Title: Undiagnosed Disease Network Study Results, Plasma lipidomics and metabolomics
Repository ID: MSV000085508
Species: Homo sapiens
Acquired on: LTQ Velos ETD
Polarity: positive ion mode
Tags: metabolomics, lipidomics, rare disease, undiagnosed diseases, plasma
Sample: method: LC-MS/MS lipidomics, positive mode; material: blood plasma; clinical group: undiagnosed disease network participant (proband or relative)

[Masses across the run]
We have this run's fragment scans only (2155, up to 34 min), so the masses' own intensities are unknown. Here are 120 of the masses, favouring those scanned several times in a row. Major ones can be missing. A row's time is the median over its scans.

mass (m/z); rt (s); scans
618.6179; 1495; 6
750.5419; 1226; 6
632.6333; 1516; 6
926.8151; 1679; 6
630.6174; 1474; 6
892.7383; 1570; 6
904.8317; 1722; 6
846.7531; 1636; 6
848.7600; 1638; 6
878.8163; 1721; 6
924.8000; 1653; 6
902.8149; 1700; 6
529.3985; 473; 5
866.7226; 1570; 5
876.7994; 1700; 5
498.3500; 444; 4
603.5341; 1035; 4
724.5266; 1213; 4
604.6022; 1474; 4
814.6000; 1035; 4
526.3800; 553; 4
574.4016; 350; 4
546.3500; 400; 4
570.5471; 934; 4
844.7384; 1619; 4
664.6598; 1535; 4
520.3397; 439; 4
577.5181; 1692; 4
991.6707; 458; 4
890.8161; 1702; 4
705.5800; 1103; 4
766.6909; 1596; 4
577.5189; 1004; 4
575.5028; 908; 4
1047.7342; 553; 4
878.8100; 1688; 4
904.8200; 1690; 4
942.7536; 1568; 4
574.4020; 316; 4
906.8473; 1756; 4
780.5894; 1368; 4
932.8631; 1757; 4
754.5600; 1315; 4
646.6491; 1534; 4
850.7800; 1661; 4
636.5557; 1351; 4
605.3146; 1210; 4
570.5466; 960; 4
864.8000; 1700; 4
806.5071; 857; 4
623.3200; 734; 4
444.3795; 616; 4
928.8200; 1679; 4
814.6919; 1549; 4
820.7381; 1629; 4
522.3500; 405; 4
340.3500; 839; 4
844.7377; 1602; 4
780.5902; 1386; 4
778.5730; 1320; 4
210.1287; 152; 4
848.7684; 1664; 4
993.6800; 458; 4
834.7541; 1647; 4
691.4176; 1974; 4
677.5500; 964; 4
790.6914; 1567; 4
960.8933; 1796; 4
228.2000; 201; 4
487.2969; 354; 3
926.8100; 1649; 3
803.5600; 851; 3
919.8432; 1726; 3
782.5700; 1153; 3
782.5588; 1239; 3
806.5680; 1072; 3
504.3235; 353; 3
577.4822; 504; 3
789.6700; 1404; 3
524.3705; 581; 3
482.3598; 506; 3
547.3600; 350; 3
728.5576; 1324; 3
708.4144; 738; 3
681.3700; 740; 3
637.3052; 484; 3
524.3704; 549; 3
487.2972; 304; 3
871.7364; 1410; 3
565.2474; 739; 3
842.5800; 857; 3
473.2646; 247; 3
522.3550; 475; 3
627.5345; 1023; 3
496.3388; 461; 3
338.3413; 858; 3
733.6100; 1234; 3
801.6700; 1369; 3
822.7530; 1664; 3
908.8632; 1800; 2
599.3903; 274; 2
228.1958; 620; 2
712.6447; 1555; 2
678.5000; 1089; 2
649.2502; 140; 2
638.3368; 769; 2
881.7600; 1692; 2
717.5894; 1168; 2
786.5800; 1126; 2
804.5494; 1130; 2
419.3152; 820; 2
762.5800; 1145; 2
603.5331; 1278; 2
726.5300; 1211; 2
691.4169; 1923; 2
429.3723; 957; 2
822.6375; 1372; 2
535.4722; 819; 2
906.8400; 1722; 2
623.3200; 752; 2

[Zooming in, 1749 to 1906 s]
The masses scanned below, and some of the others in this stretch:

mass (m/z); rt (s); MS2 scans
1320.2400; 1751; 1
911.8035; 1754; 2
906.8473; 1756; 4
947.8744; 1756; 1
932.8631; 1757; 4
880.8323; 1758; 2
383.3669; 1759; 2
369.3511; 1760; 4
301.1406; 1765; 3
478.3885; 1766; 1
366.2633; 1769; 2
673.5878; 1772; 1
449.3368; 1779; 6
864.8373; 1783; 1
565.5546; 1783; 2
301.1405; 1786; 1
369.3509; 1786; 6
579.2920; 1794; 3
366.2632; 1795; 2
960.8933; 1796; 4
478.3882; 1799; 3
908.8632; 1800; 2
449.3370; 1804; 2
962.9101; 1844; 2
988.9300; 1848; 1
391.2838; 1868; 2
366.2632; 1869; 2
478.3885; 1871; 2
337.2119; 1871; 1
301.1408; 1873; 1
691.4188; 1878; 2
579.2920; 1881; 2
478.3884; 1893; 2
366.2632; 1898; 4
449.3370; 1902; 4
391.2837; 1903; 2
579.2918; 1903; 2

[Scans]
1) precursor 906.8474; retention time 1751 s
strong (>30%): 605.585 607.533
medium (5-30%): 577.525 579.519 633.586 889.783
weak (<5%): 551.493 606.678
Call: Composition C57H112NO6+; not identified further.

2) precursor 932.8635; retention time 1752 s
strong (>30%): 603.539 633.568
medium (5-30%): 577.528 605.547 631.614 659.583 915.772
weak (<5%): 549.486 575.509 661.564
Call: Composition C59H114NO6+; not identified further.

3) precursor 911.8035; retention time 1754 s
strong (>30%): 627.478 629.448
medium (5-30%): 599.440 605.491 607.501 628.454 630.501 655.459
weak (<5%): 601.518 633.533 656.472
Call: Composition C57H108NaO6+; not identified further. A better scan would help confirm this. Some main peaks are unassigned, so the spectrum may be mixed.

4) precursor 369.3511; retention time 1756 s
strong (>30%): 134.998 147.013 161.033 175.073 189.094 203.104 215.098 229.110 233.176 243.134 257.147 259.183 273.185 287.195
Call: Composition C27H45+; not identified further. A better scan would help confirm this. Some main peaks are unassigned, so the spectrum may be mixed.

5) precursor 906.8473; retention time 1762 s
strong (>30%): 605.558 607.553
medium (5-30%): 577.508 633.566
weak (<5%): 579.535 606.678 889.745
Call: Composition C57H112NO6+; not identified further.

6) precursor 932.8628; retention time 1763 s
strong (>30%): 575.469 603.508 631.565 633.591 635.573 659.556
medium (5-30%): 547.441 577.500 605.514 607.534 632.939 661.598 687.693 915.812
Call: Composition C59H114NO6+; not identified further. Some main peaks are unassigned, so the spectrum may be mixed.

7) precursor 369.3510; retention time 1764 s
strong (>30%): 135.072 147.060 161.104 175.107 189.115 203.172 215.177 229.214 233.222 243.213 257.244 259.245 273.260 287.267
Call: Best ion formula, uncertain: C27H45+. A better scan would help confirm this. Some main peaks are unassigned, so the spectrum may be mixed.

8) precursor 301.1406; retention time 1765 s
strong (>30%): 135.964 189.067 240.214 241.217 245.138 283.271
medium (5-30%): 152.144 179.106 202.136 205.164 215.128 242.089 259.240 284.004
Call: Best ion formula, uncertain: C16H22NaO4+. A better scan would help confirm this. Some main peaks are unassigned, so the spectrum may be mixed.

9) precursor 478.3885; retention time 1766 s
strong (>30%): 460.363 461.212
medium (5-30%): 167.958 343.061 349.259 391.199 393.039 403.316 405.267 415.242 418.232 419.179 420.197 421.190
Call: Best ion formula, uncertain: C29H52NO4+. Some main peaks are unassigned, so the spectrum may be mixed.

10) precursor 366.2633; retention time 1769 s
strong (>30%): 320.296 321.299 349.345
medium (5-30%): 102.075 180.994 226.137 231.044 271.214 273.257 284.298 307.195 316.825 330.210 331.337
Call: Best ion formula, uncertain: C21H36NO4+. A better scan would help confirm this.

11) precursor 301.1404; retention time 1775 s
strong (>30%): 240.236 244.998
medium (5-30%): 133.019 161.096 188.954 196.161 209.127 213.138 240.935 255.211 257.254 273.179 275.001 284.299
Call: Best ion formula, uncertain: C16H22NaO4+. A better scan would help confirm this. Some main peaks are unassigned, so the spectrum may be mixed.

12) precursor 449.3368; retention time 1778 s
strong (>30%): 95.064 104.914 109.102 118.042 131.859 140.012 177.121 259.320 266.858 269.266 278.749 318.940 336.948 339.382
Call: Best ion formula, uncertain: C26H45N2O4+. A better scan would help confirm this.

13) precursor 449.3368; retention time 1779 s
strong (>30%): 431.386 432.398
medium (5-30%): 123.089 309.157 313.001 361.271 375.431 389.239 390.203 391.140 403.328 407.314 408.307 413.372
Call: Best ion formula, uncertain: C26H45N2O4+. A better scan would help confirm this. Some main peaks are unassigned, so the spectrum may be mixed.

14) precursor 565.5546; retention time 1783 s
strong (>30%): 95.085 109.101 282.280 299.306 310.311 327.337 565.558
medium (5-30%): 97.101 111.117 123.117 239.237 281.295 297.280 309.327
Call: Low-mass fragments fit 123.117 C9H15+, 111.117 C8H15+, 109.101 C8H13+, 97.101 C7H13+, 95.085 C7H11+.

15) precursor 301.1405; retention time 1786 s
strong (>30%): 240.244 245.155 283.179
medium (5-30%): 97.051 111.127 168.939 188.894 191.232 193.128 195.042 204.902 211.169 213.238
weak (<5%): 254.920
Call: Best ion formula, uncertain: C16H22NaO4+. A better scan would help confirm this. Some main peaks are unassigned, so the spectrum may be mixed.

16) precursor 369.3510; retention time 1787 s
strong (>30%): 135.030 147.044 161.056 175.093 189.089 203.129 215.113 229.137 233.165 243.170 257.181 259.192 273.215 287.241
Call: Composition C27H45+; not identified further. A better scan would help confirm this. Some main peaks are unassigned, so the spectrum may be mixed.

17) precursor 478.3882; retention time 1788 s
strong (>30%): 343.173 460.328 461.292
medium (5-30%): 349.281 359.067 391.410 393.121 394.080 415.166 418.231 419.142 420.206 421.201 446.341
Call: Best ion formula, uncertain: C29H52NO4+. A better scan would help confirm this. Some main peaks are unassigned, so the spectrum may be mixed.

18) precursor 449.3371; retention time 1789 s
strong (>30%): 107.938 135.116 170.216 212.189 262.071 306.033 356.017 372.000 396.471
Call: Best ion formula, uncertain: C26H45N2O4+. A better scan would help confirm this.

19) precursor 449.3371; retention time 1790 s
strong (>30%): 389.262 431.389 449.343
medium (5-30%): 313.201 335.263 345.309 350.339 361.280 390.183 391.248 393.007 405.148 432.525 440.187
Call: Best ion formula, uncertain: C26H45N2O4+. A better scan would help confirm this. Some main peaks are unassigned, so the spectrum may be mixed.

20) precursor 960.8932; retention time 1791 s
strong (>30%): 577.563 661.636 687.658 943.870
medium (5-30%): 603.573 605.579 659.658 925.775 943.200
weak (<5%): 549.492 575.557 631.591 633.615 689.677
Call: Composition C61H118NO6+; not identified further. A better scan would help confirm this. Confidence 0.98.
Peak assignments:
  943.870 = C61H115O6+
  603.573 = C40H75O3+

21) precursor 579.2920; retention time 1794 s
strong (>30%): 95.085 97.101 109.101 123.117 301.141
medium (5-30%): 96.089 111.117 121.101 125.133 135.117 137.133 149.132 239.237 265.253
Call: Best ion formula, uncertain: C32H44NaO8+. This ion alone may not settle the call. Confidence 0.55.
Peak assignments:
  301.141 = C16H22NaO4+
  265.253 = C18H33O+
  239.237 = C16H31O+
  149.132 = C11H17+
  137.133 = C10H17+
  135.117 = C10H15+
  125.133 = C9H17+
  123.117 = C9H15+
  121.101 = C9H13+
  111.117 = C8H15+
  109.101 = C8H13+
  97.101 = C7H13+
  95.085 = C7H11+

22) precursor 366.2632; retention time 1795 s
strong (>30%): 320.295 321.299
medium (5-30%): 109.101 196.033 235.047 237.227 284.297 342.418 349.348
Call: Best ion formula, uncertain: C21H36NO4+. A better scan would help confirm this.

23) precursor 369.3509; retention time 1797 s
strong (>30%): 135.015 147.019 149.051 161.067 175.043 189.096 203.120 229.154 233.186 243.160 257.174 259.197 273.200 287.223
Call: Composition C27H45+; not identified further. A better scan would help confirm this. Some main peaks are unassigned, so the spectrum may be mixed.

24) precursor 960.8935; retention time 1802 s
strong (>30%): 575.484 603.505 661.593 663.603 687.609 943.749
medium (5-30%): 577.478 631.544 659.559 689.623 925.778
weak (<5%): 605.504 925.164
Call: Best ion formula, uncertain: C61H118NO6+. Some main peaks are unassigned, so the spectrum may be mixed.

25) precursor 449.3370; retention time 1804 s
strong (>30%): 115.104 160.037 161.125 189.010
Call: Best ion formula, uncertain: C26H45N2O4+. A better scan would help confirm this.

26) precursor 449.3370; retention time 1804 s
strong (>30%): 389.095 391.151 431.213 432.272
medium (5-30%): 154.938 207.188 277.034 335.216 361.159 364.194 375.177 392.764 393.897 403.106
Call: Best ion formula, uncertain: C26H45N2O4+. A better scan would help confirm this. Some main peaks are unassigned, so the spectrum may be mixed.

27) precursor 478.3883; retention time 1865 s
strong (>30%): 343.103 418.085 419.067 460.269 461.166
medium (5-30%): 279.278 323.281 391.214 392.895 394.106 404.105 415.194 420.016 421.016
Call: Best ion formula, uncertain: C29H52NO4+. Some main peaks are unassigned, so the spectrum may be mixed.

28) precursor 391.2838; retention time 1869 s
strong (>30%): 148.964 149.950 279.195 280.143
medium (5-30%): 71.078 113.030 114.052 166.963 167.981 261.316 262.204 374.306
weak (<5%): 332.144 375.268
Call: Best ion formula, uncertain: C24H39O4+. A better scan would help confirm this. Some main peaks are unassigned, so the spectrum may be mixed.

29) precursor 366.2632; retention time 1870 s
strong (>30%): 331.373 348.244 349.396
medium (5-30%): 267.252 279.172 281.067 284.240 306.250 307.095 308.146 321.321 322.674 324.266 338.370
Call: Best ion formula, uncertain: C21H36NO4+. Some main peaks are unassigned, so the spectrum may be mixed.

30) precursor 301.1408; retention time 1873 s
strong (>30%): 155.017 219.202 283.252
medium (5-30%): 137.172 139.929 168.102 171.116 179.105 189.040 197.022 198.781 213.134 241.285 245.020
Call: Best ion formula, uncertain: C16H22NaO4+. A better scan would help confirm this. Some main peaks are unassigned, so the spectrum may be mixed.

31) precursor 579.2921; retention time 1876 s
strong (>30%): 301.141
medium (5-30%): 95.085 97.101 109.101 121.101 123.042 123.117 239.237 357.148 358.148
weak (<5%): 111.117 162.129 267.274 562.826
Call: Best ion formula, uncertain: C32H44NaO8+. Confidence 0.59.
Peak assignments:
  357.148 = C22H22NaO3+
  301.141 = C16H22NaO4+
  239.237 = C16H31O+
  123.117 = C9H15+
  123.042 = C5H8NaO2+
  121.101 = C9H13+
  111.117 = C8H15+
  109.101 = C8H13+
  97.101 = C7H13+
  95.085 = C7H11+

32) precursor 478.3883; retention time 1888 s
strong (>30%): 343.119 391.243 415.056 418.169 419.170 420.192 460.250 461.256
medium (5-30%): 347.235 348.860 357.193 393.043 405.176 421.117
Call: Best ion formula, uncertain: C29H52NO4+. Some main peaks are unassigned, so the spectrum may be mixed.

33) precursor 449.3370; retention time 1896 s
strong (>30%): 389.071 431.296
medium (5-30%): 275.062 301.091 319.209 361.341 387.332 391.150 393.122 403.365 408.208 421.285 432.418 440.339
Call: Best ion formula, uncertain: C26H45N2O4+. A better scan would help confirm this. Some main peaks are unassigned, so the spectrum may be mixed.

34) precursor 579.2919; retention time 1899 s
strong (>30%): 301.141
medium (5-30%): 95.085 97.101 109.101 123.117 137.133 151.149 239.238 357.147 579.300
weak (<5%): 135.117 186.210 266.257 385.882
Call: Best ion formula, uncertain: C32H44NaO8+. Confidence 0.59.
Peak assignments:
  579.300 = precursor
  357.147 = C22H22NaO3+
  301.141 = C16H22NaO4+
  239.238 = C16H31O+
  151.149 = C11H19+
  137.133 = C10H17+
  123.117 = C9H15+
  109.101 = C8H13+
  97.101 = C7H13+
  95.085 = C7H11+

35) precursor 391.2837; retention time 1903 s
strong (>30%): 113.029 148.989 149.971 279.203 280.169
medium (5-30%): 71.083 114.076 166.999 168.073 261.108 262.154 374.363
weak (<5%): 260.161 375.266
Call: Composition C24H39O4+; not identified further. A better scan would help confirm this. Some main peaks are unassigned, so the spectrum may be mixed.

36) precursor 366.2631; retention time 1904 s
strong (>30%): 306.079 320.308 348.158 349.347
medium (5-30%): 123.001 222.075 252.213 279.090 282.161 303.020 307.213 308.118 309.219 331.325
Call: Best ion formula, uncertain: C21H36NO4+. Some main peaks are unassigned, so the spectrum may be mixed.

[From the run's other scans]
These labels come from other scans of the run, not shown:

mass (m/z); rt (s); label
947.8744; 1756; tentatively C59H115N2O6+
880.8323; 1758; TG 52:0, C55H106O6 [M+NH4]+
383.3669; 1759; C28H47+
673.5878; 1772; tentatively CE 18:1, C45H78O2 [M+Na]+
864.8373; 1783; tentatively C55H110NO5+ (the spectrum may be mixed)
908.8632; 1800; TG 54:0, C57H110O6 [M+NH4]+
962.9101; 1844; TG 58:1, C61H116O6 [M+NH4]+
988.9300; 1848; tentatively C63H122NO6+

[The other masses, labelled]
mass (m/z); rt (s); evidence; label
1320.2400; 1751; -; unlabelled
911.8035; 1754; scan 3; probably C57H108NaO6+ (the spectrum may be mixed)
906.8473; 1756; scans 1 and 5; probably C57H112NO6+
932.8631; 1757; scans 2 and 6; probably C59H114NO6+
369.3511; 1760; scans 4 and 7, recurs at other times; probably C27H45+ (the spectrum may be mixed) (perhaps background, or a peak's tail)
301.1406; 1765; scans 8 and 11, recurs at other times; tentatively C16H22NaO4+ (the spectrum may be mixed) (perhaps background, or a peak's tail)
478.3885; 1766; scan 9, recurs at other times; tentatively C29H52NO4+ (the spectrum may be mixed) (perhaps background, or a peak's tail)
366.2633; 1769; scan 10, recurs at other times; tentatively C21H36NO4+ (perhaps background, or a peak's tail)
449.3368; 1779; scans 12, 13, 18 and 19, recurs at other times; tentatively C26H45N2O4+ (perhaps background, or a peak's tail)
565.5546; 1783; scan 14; unlabelled
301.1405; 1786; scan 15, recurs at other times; tentatively C16H22NaO4+ (the spectrum may be mixed) (perhaps background, or a peak's tail)
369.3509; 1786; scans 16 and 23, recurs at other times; probably C27H45+ (the spectrum may be mixed) (perhaps background, or a peak's tail)
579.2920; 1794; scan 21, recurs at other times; tentatively C32H44NaO8+ (perhaps background, or a peak's tail)
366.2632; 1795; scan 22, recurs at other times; tentatively C21H36NO4+ (perhaps background, or a peak's tail)
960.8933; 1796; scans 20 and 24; probably C61H118NO6+
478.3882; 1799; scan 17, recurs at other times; tentatively C29H52NO4+ (the spectrum may be mixed) (perhaps background, or a peak's tail)
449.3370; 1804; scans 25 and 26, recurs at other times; tentatively C26H45N2O4+ (perhaps background, or a peak's tail)
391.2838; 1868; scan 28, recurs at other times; tentatively C24H39O4+ (the spectrum may be mixed) (perhaps background, or a peak's tail)
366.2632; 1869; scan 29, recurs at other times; tentatively C21H36NO4+ (the spectrum may be mixed) (perhaps background, or a peak's tail)
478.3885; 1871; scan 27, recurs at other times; tentatively C29H52NO4+ (the spectrum may be mixed) (perhaps background, or a peak's tail)
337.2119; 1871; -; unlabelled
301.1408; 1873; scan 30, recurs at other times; tentatively C16H22NaO4+ (the spectrum may be mixed) (perhaps background, or a peak's tail)
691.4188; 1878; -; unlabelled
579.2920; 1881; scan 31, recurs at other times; tentatively C32H44NaO8+ (perhaps background, or a peak's tail)
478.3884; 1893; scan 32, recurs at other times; tentatively C29H52NO4+ (the spectrum may be mixed) (perhaps background, or a peak's tail)
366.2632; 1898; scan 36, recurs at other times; tentatively C21H36NO4+ (the spectrum may be mixed) (perhaps background, or a peak's tail)
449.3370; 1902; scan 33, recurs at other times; tentatively C26H45N2O4+ (the spectrum may be mixed) (perhaps background, or a peak's tail)
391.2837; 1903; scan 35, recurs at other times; probably C24H39O4+ (the spectrum may be mixed) (perhaps background, or a peak's tail)
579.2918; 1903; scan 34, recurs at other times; tentatively C32H44NaO8+ (perhaps background, or a peak's tail)